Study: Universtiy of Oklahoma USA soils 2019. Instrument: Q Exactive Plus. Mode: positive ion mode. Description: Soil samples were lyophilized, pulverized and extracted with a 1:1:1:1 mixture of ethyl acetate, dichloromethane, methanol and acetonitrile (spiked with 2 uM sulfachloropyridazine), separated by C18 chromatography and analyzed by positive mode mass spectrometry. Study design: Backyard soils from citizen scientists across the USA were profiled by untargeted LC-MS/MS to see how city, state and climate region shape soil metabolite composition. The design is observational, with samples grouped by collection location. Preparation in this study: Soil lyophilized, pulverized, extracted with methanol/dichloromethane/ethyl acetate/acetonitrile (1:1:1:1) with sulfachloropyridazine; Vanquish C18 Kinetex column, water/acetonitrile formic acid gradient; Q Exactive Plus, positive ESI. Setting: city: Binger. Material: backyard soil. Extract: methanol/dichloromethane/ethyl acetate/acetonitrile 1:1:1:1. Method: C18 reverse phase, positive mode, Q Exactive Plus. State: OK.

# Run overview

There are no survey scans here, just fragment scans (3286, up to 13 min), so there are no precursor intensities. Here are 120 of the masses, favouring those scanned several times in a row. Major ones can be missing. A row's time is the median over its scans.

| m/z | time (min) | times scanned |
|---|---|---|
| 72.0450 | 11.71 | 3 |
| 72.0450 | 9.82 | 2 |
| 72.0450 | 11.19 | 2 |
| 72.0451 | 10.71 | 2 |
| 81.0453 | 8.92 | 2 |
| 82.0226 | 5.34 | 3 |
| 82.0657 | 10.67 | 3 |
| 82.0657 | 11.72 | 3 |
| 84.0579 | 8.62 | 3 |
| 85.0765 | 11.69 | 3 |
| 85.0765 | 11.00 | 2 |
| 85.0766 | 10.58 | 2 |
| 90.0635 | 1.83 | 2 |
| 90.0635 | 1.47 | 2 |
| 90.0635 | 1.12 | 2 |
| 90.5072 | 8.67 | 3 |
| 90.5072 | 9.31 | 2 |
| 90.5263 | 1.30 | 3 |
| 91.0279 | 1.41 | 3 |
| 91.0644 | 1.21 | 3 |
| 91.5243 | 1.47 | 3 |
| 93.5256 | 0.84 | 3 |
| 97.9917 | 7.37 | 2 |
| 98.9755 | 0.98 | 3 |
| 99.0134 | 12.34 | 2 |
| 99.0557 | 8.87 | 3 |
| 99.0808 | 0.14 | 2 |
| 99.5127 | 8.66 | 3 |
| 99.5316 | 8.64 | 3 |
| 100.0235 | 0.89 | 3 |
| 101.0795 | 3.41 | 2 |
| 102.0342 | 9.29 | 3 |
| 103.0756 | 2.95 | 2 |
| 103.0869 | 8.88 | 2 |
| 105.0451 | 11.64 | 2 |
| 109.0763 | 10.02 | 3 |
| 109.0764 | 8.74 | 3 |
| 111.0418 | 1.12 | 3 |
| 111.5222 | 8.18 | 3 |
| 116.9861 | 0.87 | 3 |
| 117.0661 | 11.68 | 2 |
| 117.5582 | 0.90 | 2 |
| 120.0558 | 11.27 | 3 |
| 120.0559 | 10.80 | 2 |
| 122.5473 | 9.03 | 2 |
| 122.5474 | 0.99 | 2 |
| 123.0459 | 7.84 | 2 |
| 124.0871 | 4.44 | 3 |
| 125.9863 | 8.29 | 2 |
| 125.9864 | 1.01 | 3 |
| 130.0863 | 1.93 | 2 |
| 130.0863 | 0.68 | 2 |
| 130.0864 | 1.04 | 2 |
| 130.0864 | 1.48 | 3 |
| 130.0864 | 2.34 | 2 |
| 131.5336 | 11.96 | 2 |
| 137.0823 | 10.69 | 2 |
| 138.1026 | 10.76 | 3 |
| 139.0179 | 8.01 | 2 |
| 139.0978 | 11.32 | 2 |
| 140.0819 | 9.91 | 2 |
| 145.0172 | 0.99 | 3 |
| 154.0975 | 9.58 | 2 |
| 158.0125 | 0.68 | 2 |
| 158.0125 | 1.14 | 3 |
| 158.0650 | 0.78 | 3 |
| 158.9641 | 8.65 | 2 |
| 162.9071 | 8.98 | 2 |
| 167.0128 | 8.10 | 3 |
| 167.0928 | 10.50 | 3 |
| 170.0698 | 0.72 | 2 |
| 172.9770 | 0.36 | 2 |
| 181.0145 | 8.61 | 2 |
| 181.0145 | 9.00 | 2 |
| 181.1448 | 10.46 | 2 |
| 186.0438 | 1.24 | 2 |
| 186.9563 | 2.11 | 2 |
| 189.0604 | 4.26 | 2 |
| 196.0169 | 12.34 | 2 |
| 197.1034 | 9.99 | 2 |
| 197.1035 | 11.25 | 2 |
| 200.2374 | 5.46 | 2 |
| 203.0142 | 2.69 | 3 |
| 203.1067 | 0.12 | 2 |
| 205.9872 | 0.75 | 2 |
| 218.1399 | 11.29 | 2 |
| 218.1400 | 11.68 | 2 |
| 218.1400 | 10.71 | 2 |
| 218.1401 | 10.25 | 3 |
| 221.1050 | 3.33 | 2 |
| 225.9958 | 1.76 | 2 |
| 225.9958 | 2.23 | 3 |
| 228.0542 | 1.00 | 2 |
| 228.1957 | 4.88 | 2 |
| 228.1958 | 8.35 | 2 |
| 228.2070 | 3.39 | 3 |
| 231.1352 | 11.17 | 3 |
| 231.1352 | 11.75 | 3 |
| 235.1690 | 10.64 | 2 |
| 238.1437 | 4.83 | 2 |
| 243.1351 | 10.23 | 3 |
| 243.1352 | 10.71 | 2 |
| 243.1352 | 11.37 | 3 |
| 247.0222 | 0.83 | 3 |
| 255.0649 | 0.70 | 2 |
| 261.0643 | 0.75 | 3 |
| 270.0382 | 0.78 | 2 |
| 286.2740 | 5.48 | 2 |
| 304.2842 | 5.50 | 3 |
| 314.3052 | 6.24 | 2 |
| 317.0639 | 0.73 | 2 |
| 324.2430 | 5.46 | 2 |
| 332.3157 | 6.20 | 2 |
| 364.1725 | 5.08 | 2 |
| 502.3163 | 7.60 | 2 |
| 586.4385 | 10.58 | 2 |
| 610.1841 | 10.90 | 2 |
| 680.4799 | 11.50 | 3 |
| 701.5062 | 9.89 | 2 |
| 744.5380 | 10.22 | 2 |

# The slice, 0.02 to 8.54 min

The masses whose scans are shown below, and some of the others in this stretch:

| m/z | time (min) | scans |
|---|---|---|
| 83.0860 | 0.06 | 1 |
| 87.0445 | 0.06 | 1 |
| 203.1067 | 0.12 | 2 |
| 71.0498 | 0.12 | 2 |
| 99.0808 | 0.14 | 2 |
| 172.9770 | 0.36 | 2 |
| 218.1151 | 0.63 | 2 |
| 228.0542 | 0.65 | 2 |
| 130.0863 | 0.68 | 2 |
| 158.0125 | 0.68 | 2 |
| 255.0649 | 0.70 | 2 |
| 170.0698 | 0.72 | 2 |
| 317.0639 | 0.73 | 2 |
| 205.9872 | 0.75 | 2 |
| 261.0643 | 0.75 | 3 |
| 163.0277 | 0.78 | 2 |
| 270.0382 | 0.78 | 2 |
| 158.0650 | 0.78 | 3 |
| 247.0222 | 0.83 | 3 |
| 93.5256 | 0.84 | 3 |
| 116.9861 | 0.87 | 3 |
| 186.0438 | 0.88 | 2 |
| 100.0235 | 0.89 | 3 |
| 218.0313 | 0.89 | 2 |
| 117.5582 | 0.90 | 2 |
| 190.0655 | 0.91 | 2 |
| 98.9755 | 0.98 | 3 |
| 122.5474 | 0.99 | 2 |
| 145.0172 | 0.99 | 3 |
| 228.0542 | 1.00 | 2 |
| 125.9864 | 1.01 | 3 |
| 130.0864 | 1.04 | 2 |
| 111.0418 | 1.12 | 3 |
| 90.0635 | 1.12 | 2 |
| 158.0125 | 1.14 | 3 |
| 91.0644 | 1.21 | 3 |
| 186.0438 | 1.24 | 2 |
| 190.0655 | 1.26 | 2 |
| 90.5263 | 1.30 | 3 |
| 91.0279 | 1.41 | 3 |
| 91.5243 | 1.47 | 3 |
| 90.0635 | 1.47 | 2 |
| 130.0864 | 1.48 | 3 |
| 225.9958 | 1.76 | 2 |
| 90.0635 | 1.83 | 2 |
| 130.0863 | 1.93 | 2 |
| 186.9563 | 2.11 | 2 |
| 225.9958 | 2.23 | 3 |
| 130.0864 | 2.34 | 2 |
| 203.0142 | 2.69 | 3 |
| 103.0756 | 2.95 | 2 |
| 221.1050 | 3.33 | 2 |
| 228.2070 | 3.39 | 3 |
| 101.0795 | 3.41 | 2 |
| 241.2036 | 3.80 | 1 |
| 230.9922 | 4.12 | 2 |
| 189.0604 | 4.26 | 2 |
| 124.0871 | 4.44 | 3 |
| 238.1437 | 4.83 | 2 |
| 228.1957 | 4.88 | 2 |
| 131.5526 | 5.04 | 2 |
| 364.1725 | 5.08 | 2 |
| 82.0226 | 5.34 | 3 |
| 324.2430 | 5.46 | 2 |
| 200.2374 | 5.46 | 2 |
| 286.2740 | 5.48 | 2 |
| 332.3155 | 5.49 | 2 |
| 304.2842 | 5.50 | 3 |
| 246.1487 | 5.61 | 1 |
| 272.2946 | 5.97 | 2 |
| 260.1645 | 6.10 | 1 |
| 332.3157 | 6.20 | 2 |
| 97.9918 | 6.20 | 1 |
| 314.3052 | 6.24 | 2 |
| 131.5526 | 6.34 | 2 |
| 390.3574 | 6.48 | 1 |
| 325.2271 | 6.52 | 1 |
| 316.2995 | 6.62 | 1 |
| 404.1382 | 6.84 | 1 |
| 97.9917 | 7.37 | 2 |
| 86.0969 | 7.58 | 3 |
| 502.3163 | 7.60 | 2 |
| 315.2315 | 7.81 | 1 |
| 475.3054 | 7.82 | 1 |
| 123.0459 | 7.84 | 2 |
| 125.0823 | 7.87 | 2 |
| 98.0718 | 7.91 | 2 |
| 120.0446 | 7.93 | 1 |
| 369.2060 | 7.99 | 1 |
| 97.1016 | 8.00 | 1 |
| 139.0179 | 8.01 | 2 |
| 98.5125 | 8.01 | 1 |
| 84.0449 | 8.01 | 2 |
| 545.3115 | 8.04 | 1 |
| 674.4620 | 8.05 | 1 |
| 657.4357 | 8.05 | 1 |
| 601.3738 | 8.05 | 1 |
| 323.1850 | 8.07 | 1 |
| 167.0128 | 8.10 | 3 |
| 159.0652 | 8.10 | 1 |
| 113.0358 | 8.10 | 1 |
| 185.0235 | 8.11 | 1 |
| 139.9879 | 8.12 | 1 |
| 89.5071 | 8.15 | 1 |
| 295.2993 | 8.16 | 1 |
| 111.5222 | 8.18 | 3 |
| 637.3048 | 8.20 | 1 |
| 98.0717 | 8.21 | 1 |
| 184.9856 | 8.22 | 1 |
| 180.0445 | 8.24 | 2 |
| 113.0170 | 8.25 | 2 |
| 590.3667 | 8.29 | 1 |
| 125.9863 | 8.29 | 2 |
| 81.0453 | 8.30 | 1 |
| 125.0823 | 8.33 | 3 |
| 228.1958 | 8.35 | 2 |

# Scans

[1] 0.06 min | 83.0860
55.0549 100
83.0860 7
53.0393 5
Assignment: The ion is C6H11+. (p = 0.99).
Assigned peaks: 83.0860 C6H11+ precursor; 55.0549 C4H7+ loss of C2H4; 53.0393 C4H5+ loss of C2H6

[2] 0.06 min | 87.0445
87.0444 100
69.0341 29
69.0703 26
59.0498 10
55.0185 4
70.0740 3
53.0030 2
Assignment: C4H7O2+; most likely C4H6O2 as [M+H]+. No structure assigned. (p = 0.96).
Assigned peaks: 87.0444 C4H7O2+ precursor; 69.0341 C4H5O+ loss of H2O; 59.0498 C3H7O+ loss of CO; 55.0185 C3H3O+ loss of CH4O; 53.0030 C3HO+
Structure candidates for C4H6O2 [M+H]+, most likely first: gamma-Butyrolactone, O=C1CCCO1: 0.12; Cyclopropane carboxylic acid, O=C(O)C1CC1: 0.03; CC(=O)C(C)=O: 0.03; not listed: 0.82

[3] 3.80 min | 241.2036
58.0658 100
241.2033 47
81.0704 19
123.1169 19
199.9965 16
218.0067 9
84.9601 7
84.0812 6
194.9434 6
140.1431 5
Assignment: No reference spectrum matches. Formula candidates: C12H25N4O+ 0.11. By mass alone: 140.1431 C9H18N+, 84.0812 C5H10N+, 58.0658 C3H8N+.

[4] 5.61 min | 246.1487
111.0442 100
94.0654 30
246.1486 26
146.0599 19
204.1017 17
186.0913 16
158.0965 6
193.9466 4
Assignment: C15H20NO2+; most likely C15H19NO2 as [M+H]+. No structure assigned. (p = 0.82).
Assigned peaks: 246.1486 C15H20NO2+ precursor; 204.1017 C12H14NO2+ loss of C3H6; 186.0913 C12H12NO+ loss of C3H8O; 158.0965 C11H12N+ loss of C4H8O2; 146.0599 C9H8NO+ loss of C6H12O; 111.0442 C6H7O2+ loss of C9H13N; 94.0654 C6H8N+ loss of C9H12O2

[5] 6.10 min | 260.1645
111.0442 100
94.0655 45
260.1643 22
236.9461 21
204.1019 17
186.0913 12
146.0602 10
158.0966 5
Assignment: C16H22NO2+; most likely C16H21NO2 as [M+H]+. No structure assigned. (p = 0.87). Likely class: Benzene and substituted derivatives.
Assigned peaks: 260.1643 C16H22NO2+ precursor; 204.1019 C12H14NO2+ loss of C4H8; 186.0913 C12H12NO+ loss of C4H10O; 158.0966 C11H12N+ loss of C5H10O2; 146.0602 C9H8NO+ loss of C7H14O; 111.0442 C6H7O2+ loss of C10H15N; 94.0655 C6H8N+ loss of C10H14O2

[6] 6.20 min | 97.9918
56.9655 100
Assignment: Likely inorganic or metal-containing ion. This scan alone may not settle the call. (p = 0.73)

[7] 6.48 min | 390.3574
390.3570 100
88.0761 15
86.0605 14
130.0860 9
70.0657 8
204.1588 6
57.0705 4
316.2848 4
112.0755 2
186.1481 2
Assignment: C22H48NO4+; most likely C22H47NO4 as [M+H]+. No structure assigned. (p = 0.99).
Assigned peaks: 390.3570 C22H48NO4+ precursor; 316.2848 C18H38NO3+ loss of C4H10O; 204.1588 C10H22NO3+ loss of C12H26O; 186.1481 C10H20NO2+; 130.0860 C6H12NO2+; 112.0755 C6H10NO+; 88.0761 C4H10NO+; 86.0605 C4H8NO+; 70.0657 C4H8N+; 57.0705 C4H9+

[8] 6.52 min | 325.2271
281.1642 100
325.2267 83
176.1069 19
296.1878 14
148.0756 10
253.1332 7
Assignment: The ion is C21H29N2O+. (p = 1.00). Likely class: Benzene and substituted derivatives.
Assigned peaks: 325.2267 C21H29N2O+ precursor; 296.1878 C19H24N2O+•; 281.1642 C18H21N2O+ loss of C3H8; 253.1332 C16H17N2O+ loss of C5H12; 176.1069 C11H14NO+ loss of C10H15N; 148.0756 C9H10NO+ loss of C12H19N

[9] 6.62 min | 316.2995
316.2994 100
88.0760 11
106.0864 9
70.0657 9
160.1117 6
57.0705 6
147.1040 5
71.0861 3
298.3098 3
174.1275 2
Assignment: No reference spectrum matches. No confident formula. By mass alone: 174.1275 C12H16N+, 160.1117 C11H14N+, 106.0864 C4H12NO2+, 88.0760 C4H10NO+, 71.0861 C5H11+, 70.0657 C4H8N+, 57.0705 C4H9+. Commonly read as 70.0657 (proline immonium), though other structures fit.

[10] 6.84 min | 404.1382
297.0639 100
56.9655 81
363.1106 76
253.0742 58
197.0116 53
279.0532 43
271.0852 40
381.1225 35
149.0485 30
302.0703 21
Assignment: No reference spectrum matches. No confident formula.

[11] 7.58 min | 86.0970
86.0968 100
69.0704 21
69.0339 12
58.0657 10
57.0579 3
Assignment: The ion is C5H12N+. May be an in-source fragment. (p = 0.99).
Assigned peaks: 86.0968 C5H12N+ precursor; 69.0704 C5H9+ loss of NH3; 58.0657 C3H8N+ loss of C2H4

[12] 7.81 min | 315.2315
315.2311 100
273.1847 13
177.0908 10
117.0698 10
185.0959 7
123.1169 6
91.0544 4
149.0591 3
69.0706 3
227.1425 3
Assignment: C21H31O2+; most likely C21H30O2 as [M+H]+. No structure assigned. (p = 0.90).
Assigned peaks: 315.2311 C21H31O2+ precursor; 273.1847 C18H25O2+ loss of C3H6; 227.1425 C16H19O+ loss of C5H12O; 185.0959 C13H13O+ loss of C8H18O; 177.0908 C11H13O2+ loss of C10H18; 149.0591 C9H9O2+ loss of C12H22; 123.1169 C9H15+ loss of C12H16O2; 117.0698 C9H9+ loss of C12H22O2; 91.0544 C7H7+; 69.0706 C5H9+
Structure candidates for C21H30O2 [M+H]+, most likely first: O-Methyl sugiyl ether, COc1cc2c(cc1C(C)C)C(=O)CC1C(C)(C)CCCC21C: 0.21; CC(C)c1cc2c(cc1OC=O)C1(C)CCCC(C)(C)C1CC2: 0.04; CC(C)c1c(O)c(C=O)cc2c1CCC1C(C)(C)CCCC21C: 0.03; not listed: 0.72

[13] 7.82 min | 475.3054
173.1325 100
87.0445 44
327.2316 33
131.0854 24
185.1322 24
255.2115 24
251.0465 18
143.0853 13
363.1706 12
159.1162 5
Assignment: C28H43O6+; most likely C28H42O6 as [M+H]+. No structure assigned. (p = 0.96).
Assigned peaks: 327.2316 C22H31O2+ loss of C6H12O4; 255.2115 C19H27+; 185.1322 C14H17+; 173.1325 C13H17+; 159.1162 C12H15+; 143.0853 C11H11+; 131.0854 C10H11+; 87.0445 C4H7O2+
Structure candidates for C28H42O6 [M+H]+, most likely first: CC(=O)OCCOCCOCCOC(=O)C1(C)CCCC2(C)c3ccc(C(C)C)cc3CCC12 (in silico): 0.21; not listed: 0.79

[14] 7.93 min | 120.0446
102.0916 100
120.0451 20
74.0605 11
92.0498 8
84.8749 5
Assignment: Ion formula probably C7H6NO+. This spectrum alone may not be enough to confirm it.

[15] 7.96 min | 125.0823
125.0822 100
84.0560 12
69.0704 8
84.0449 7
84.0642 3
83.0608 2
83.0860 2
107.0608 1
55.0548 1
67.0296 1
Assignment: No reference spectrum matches. No confident formula. By mass alone: 84.0449 C4H6NO+, 83.0860 C6H11+, 83.0608 C4H7N2+, 69.0704 C5H9+, 67.0296 C3H3N2+, 55.0548 C4H7+. Commonly read as 84.0449 (glutamate or glutamine fragment), though other structures fit.

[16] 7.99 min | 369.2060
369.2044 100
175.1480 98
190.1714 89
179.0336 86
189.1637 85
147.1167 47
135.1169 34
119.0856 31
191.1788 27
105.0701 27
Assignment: Likely Stachybotrane A, CC1CCC2C(C)(C)C(O)CCC2(C)C12Cc1c(O)cc3c(c1O2)COC3=O or a close isomer (C23H30O5, [M+H-H2O]+). (p = 0.72).
Assigned peaks: 369.2044 C23H29O4+ precursor; 191.1788 C14H23+ loss of C9H6O4; 190.1714 C14H22+•; 189.1637 C14H21+ loss of C9H8O4; 179.0336 C9H7O4+ loss of C14H22; 175.1480 C13H19+ loss of C10H10O4; 147.1167 C11H15+; 135.1169 C10H15+; 119.0856 C9H11+; 105.0701 C8H9+
Structure candidates for C23H30O5 [M+H-H2O]+, most likely first: Stachybotrane A, CC1CCC2C(C)(C)C(O)CCC2(C)C12Cc1c(O)cc3c(c1O2)COC3=O: 0.36; Stachartin B, CC1CCC2C(C)(C)C(O)CCC2(C)C12Cc1c(O)cc3c(c1O2)C(=O)OC3: 0.07; Stachybotrydial, CC1CCC2C(C)(C)C(O)CCC2(C)C12Cc1c(O)cc(C=O)c(C=O)c1O2: 0.06; not listed: 0.51

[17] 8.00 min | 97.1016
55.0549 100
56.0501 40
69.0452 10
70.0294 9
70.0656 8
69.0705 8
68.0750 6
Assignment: The ion is C7H13+. This scan alone may not settle the call. (p = 0.96).
Assigned peaks: 69.0705 C5H9+ loss of C2H4; 55.0549 C4H7+ loss of C3H6

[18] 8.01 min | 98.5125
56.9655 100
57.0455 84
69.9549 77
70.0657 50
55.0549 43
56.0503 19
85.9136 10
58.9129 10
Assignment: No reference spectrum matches. No confident formula.

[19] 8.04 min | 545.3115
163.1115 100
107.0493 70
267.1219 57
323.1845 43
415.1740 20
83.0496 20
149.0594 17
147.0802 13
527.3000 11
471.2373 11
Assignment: [M+H]+ of C31H44O8, probably CC(C)(C)c1cc(CCC(=O)OCC(CO)(CO)COC(=O)CCc2ccc(O)c(C(C)(C)C)c2)ccc1O. (p = 0.72). Likely class: Benzene and substituted derivatives.
Assigned peaks: 527.3000 C31H43O7+ loss of H2O; 471.2373 C27H35O7+ loss of C4H10O; 415.1740 C23H27O7+ loss of C8H18O; 323.1845 C18H27O5+ (*CC(CO)(CO)COC(=O)CCc1ccc(O)c(C(C)(C)C)c1); 267.1219 C14H19O5+; 163.1115 C11H15O+ (*Cc1ccc(O)c(C(C)(C)C)c1); 149.0594 C9H9O2+; 147.0802 C10H11O+; 107.0493 C7H7O+ hydroxybenzyl; 83.0496 C5H7O+
Structure candidates for C31H44O8 [M+H]+, most likely first: CC(C)(C)c1cc(CCC(=O)OCC(CO)(CO)COC(=O)CCc2ccc(O)c(C(C)(C)C)c2)ccc1O: 0.72; not listed: 0.28

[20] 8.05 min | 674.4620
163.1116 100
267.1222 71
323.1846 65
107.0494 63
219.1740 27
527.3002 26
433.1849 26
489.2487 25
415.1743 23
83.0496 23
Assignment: [M+NH4]+ of C39H60O8, probably CC(C)(C)c1cc(CCC(=O)OCC(CO)(CO)COC(=O)CCc2cc(C(C)(C)C)c(O)c(C(C)(C)C)c2)cc(C(C)(C)C)c1O. (p = 0.76).
Assigned peaks: 489.2487 C27H37O8+ loss of C12H27N; 433.1849 C23H29O8+; 323.1846 C18H27O5+; 267.1222 C14H19O5+; 219.1740 C15H23O+ (*Cc1cc(C(C)(C)C)c(O)c(C(C)(C)C)c1); 163.1116 C11H15O+; 107.0494 C7H7O+ hydroxybenzyl; 83.0496 C5H7O+
Structure candidates for C39H60O8 [M+NH4]+, most likely first: CC(C)(C)c1cc(CCC(=O)OCC(CO)(CO)COC(=O)CCc2cc(C(C)(C)C)c(O)c(C(C)(C)C)c2)cc(C(C)(C)C)c1O: 0.76; not listed: 0.24

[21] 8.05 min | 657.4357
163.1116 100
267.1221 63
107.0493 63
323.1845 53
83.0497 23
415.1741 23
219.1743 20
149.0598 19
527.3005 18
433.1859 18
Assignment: Appears at about the same time as scan 20, and together they fit one molecule, C39H60O8, as [M+NH4]+ there and [M+H]+ here. [M+H]+ of C39H60O8, probably CC(C)(C)c1cc(CCC(=O)OCC(CO)(CO)COC(=O)CCc2cc(C(C)(C)C)c(O)c(C(C)(C)C)c2)cc(C(C)(C)C)c1O. (p = 0.72).
Assigned peaks: 527.3005 C31H43O7+ loss of C8H18O; 433.1859 C23H29O8+; 415.1741 C23H27O7+; 323.1845 C18H27O5+; 267.1221 C14H19O5+; 219.1743 C15H23O+ (*Cc1cc(C(C)(C)C)c(O)c(C(C)(C)C)c1); 163.1116 C11H15O+; 149.0598 C9H9O2+; 107.0493 C7H7O+ hydroxybenzyl; 83.0497 C5H7O+
Structure candidates for C39H60O8 [M+H]+, most likely first: CC(C)(C)c1cc(CCC(=O)OCC(CO)(CO)COC(=O)CCc2cc(C(C)(C)C)c(O)c(C(C)(C)C)c2)cc(C(C)(C)C)c1O: 0.72; not listed: 0.28

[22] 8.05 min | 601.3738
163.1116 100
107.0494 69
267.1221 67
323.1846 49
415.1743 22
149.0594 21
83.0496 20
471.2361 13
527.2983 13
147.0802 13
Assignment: Ion formula probably C35H53O8+. (p = 0.63).
Assigned peaks: 527.2983 C31H43O7+ loss of C4H10O; 471.2361 C27H35O7+ loss of C8H18O; 415.1743 C23H27O7+ loss of C12H26O; 323.1846 C18H27O5+; 267.1221 C14H19O5+; 163.1116 C11H15O+; 149.0594 C9H9O2+; 147.0802 C10H11O+; 107.0494 C7H7O+; 83.0496 C5H7O+
Structure candidates for C35H52O8 [M+H]+, most likely first: CC(C)(C)c1cc(CCC(=O)OCC(CO)(CO)COC(=O)CCc2cc(C(C)(C)C)c(O)c(C(C)(C)C)c2)ccc1O (in silico): 0.16; not listed: 0.84

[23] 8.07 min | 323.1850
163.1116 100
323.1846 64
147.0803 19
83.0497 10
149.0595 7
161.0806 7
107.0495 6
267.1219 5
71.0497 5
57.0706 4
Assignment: Ion formula probably C18H27O5+. (p = 0.60).
Assigned peaks: 323.1846 C18H27O5+ precursor; 267.1219 C14H19O5+ loss of C4H8; 163.1116 C11H15O+ loss of C7H12O4; 161.0806 C7H13O4+ loss of C11H14O; 149.0595 C9H9O2+ loss of C9H18O3; 147.0803 C10H11O+ loss of C8H16O4; 107.0495 C7H7O+; 83.0497 C5H7O+; 71.0497 C4H7O+
Structure candidates for C18H26O5 [M+H]+, most likely first: CC(C)(C)c1cc(CCC(=O)OCC2(CO)COC2)ccc1O (in silico): 0.14; not listed: 0.86

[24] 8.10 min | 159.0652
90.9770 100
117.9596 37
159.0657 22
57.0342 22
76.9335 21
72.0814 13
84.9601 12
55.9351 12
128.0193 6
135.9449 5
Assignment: Ion formula probably C7H11O4+. Much of the strong signal is not assigned to this ion.

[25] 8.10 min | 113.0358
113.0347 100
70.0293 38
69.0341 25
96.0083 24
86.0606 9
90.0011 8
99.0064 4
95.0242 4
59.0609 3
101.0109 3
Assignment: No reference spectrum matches. No confident formula. Losses from the precursor: NH3 to 96.0083, H2O to 95.0242, HNCO to 70.0293. By mass alone: 96.0083 C4H2NO2+, 95.0242 C4H3N2O+, 70.0293 C3H4NO+, 69.0341 C4H5O+.

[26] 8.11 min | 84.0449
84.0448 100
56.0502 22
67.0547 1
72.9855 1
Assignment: The ion is C4H6NO+. This scan alone may not settle the call. (p = 0.98).
Assigned peaks: 84.0448 C4H6NO+ precursor; 56.0502 C3H6N+ loss of CO

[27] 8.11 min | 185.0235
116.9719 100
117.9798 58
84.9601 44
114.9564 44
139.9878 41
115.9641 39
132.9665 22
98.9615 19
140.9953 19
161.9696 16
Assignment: Likely inorganic or metal-containing ion. (p = 0.80)

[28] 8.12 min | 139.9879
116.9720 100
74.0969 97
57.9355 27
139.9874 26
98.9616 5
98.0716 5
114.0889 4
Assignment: Likely inorganic or metal-containing ion. This scan alone may not settle the call. (p = 0.77)

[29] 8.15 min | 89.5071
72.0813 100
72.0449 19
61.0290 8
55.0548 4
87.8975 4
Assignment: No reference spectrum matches. No confident formula.

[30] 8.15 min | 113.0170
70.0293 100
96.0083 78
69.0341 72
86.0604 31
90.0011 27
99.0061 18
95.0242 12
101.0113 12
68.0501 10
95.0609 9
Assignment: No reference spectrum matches. No confident formula.

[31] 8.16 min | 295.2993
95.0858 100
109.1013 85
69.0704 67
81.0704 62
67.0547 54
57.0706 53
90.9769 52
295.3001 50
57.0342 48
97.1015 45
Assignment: The ion is C20H39O+. (p = 0.99).
Assigned peaks: 295.3001 C20H39O+ precursor; 109.1013 C8H13+ loss of C12H26O; 97.1015 C7H13+ loss of C13H26O; 95.0858 C7H11+; 81.0704 C6H9+; 69.0704 C5H9+; 67.0547 C5H7+; 57.0706 C4H9+; 57.0342 C3H5O+

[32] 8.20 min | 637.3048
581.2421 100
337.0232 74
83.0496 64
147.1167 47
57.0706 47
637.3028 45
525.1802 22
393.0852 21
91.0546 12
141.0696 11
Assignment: Ion formula probably C33H51O8P2+. (p = 0.66).
Assigned peaks: 637.3028 C33H51O8P2+ precursor; 581.2421 C29H43O8P2+ loss of C4H8; 525.1802 C25H35O8P2+ loss of C8H16; 393.0852 C15H23O8P2+; 337.0232 C11H15O8P2+; 147.1167 C11H15+; 141.0696 C11H9+; 91.0546 C7H7+; 83.0496 C5H7O+; 57.0706 C4H9+
Structure candidates for C33H50O8P2 [M+H]+, most likely first: CC(C)(C)c1ccc(OP2(=O)OCC3(CO2)COP(=O)(Oc2ccc(C(C)(C)C)cc2C(C)(C)C)OC3)c(C(C)(C)C)c1: 0.49; not listed: 0.51

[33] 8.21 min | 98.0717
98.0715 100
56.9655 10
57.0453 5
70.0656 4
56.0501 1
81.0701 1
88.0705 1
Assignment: Ion formula probably C4H8N3+. Another ion of the same compound would help confirm this.

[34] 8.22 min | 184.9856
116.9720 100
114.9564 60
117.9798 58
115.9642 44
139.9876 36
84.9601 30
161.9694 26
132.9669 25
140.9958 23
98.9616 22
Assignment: Likely inorganic or metal-containing ion. (p = 0.80)

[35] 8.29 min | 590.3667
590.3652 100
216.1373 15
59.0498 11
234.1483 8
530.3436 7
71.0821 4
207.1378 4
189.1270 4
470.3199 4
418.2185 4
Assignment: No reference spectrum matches. Formula candidates: C31H53NNaO8+ 0.12. By mass alone: 59.0498 C3H7O+.

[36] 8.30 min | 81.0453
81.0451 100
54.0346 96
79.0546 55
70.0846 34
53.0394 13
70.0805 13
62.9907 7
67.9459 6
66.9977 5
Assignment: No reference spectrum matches. No confident formula. Losses from the precursor: HCN to 54.0346. By mass alone: 54.0346 C3H4N+, 53.0394 C4H5+.

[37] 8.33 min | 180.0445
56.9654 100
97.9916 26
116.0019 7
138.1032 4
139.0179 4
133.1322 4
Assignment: Likely calcium adduct ion: CaC6H10N3O+. (p = 0.90)

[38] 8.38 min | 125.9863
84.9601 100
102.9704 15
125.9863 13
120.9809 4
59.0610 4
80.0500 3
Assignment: Likely calcium adduct ion: CaC3H4NO2+. (p = 0.65)

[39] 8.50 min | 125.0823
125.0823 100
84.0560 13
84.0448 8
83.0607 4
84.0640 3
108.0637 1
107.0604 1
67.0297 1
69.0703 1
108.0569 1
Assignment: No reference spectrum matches. No confident formula. By mass alone: 84.0448 C4H6NO+, 83.0607 C4H7N2+. Commonly read as 84.0448 (glutamate or glutamine fragment), though other structures fit.

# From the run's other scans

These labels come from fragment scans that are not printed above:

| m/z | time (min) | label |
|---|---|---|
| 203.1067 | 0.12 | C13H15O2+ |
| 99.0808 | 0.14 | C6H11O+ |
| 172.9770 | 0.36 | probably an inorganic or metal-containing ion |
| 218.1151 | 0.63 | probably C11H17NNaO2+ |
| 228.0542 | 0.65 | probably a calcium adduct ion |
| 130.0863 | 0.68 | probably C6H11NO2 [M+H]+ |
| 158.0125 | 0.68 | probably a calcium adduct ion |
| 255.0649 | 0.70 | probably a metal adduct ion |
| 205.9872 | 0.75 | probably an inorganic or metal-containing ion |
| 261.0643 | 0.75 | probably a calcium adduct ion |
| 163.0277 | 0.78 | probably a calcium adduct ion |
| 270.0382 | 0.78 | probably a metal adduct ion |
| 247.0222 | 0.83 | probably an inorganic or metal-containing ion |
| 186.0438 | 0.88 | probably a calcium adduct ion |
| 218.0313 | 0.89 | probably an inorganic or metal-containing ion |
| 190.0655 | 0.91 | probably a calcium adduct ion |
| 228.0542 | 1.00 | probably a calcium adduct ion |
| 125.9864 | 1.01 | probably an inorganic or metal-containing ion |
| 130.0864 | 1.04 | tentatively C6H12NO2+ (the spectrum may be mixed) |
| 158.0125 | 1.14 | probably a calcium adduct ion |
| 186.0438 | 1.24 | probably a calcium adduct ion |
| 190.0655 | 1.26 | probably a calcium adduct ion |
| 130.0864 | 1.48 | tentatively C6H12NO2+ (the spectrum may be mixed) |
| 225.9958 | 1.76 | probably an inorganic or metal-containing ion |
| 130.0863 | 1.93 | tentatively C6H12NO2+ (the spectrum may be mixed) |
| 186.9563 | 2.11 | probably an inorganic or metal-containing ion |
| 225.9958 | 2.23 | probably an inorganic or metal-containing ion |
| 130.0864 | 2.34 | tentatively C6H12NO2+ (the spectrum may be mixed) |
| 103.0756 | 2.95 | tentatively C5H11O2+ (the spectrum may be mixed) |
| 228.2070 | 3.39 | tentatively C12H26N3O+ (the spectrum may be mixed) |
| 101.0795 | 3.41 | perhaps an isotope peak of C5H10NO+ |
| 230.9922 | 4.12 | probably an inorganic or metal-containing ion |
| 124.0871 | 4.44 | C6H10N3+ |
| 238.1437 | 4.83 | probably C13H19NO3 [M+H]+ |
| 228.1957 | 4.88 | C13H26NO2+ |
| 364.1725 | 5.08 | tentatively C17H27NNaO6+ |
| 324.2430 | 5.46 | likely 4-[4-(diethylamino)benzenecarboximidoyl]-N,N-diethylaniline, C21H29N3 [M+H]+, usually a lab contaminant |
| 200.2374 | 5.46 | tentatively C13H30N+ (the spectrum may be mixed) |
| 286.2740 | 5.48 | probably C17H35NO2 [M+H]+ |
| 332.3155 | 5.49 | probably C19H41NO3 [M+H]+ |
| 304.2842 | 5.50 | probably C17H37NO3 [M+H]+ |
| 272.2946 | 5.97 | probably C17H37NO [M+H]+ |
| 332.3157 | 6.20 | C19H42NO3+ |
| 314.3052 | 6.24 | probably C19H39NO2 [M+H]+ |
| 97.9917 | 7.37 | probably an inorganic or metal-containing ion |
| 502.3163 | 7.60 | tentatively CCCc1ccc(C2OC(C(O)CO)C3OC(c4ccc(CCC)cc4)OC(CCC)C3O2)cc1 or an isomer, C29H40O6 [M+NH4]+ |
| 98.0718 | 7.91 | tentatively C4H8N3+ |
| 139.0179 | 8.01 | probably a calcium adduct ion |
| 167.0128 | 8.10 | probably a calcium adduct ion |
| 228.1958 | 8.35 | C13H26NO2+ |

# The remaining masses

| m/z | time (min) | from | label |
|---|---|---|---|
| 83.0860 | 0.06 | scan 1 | C6H11+ |
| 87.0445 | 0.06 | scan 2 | probably C4H6O2 [M+H]+ |
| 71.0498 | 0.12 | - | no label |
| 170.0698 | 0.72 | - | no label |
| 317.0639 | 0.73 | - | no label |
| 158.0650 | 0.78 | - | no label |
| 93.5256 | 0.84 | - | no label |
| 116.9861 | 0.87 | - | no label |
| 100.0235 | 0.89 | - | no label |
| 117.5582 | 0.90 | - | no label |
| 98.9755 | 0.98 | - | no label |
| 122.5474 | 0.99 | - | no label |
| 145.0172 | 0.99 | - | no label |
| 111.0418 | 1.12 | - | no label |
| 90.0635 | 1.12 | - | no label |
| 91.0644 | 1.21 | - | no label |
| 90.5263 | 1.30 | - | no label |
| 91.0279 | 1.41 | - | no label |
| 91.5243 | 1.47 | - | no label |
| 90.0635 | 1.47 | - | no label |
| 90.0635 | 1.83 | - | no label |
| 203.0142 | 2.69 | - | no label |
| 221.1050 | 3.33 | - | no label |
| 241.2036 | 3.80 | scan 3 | no label |
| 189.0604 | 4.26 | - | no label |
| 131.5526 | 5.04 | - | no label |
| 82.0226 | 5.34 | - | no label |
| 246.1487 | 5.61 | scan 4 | probably C15H19NO2 [M+H]+ |
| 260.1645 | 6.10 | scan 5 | probably C16H21NO2 [M+H]+ |
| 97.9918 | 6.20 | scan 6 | probably an inorganic or metal-containing ion |
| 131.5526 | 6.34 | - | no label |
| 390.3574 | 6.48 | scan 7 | probably C22H47NO4 [M+H]+ |
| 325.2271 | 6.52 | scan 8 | C21H29N2O+ |
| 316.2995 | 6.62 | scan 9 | no label |
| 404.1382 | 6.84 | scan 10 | no label |
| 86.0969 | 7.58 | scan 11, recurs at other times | C5H12N+ (perhaps background, or a peak's tail) |
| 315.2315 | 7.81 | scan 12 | probably C21H30O2 [M+H]+ |
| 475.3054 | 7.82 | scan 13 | probably C28H42O6 [M+H]+ |
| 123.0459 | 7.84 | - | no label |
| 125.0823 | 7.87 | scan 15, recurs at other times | no label (perhaps background, or a peak's tail) |
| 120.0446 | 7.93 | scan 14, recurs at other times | tentatively C7H6NO+ (perhaps background, or a peak's tail) |
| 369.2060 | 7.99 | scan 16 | likely Stachybotrane A or an isomer, C23H30O5 [M+H-H2O]+ |
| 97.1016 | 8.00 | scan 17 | probably C7H13+ |
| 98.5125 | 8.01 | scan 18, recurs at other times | no label (perhaps background, or a peak's tail) |
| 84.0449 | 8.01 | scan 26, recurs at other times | probably C4H6NO+ (perhaps background, or a peak's tail) |
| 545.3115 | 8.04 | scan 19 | likely CC(C)(C)c1cc(CCC(=O)OCC(CO)(CO)COC(=O)CCc2ccc(O)c(C(C)(C)C)c2)ccc1O, C31H44O8 [M+H]+, usually a lab contaminant |
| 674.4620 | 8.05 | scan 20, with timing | probably [M+NH4]+ of the molecule that gives 657.4357 (C39H60O8), usually a lab contaminant |
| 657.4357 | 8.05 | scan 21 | likely CC(C)(C)c1cc(CCC(=O)OCC(CO)(CO)COC(=O)CCc2cc(C(C)(C)C)c(O)c(C(C)(C)C)c2)cc(C(C)(C)C)c1O, C39H60O8 [M+H]+, usually a lab contaminant |
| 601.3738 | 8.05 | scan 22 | tentatively C35H53O8+ |
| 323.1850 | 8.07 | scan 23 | tentatively C18H27O5+ |
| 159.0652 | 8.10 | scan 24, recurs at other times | tentatively C7H11O4+ (the spectrum may be mixed) (perhaps background, or a peak's tail) |
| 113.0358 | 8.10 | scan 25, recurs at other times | no label (perhaps background, or a peak's tail) |
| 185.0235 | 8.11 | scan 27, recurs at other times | probably an inorganic or metal-containing ion (perhaps background, or a peak's tail) |
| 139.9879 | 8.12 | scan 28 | probably an inorganic or metal-containing ion |
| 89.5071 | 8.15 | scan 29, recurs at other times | no label (perhaps background, or a peak's tail) |
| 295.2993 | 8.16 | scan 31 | C20H39O+ |
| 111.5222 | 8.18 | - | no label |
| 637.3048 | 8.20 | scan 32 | tentatively C33H51O8P2+ |
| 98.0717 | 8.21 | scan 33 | tentatively C4H8N3+ |
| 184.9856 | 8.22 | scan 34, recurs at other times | probably an inorganic or metal-containing ion (perhaps background, or a peak's tail) |
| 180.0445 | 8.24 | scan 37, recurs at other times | probably a calcium adduct ion (perhaps background, or a peak's tail) |
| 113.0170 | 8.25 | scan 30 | no label |
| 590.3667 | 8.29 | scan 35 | no label |
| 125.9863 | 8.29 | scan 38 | probably a calcium adduct ion |
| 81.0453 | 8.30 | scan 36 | no label |
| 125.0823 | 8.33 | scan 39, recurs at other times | no label (perhaps background, or a peak's tail) |

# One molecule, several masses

- At 8.05 min, 2 masses probably come from one molecule, likely CC(C)(C)c1cc(CCC(=O)OCC(CO)(CO)COC(=O)CCc2cc(C(C)(C)C)c(O)c(C(C)(C)C)c2)cc(C(C)(C)C)c1O (C39H60O8), usually a lab contaminant: 657.4357 [M+H]+ and 674.4620 [M+NH4]+.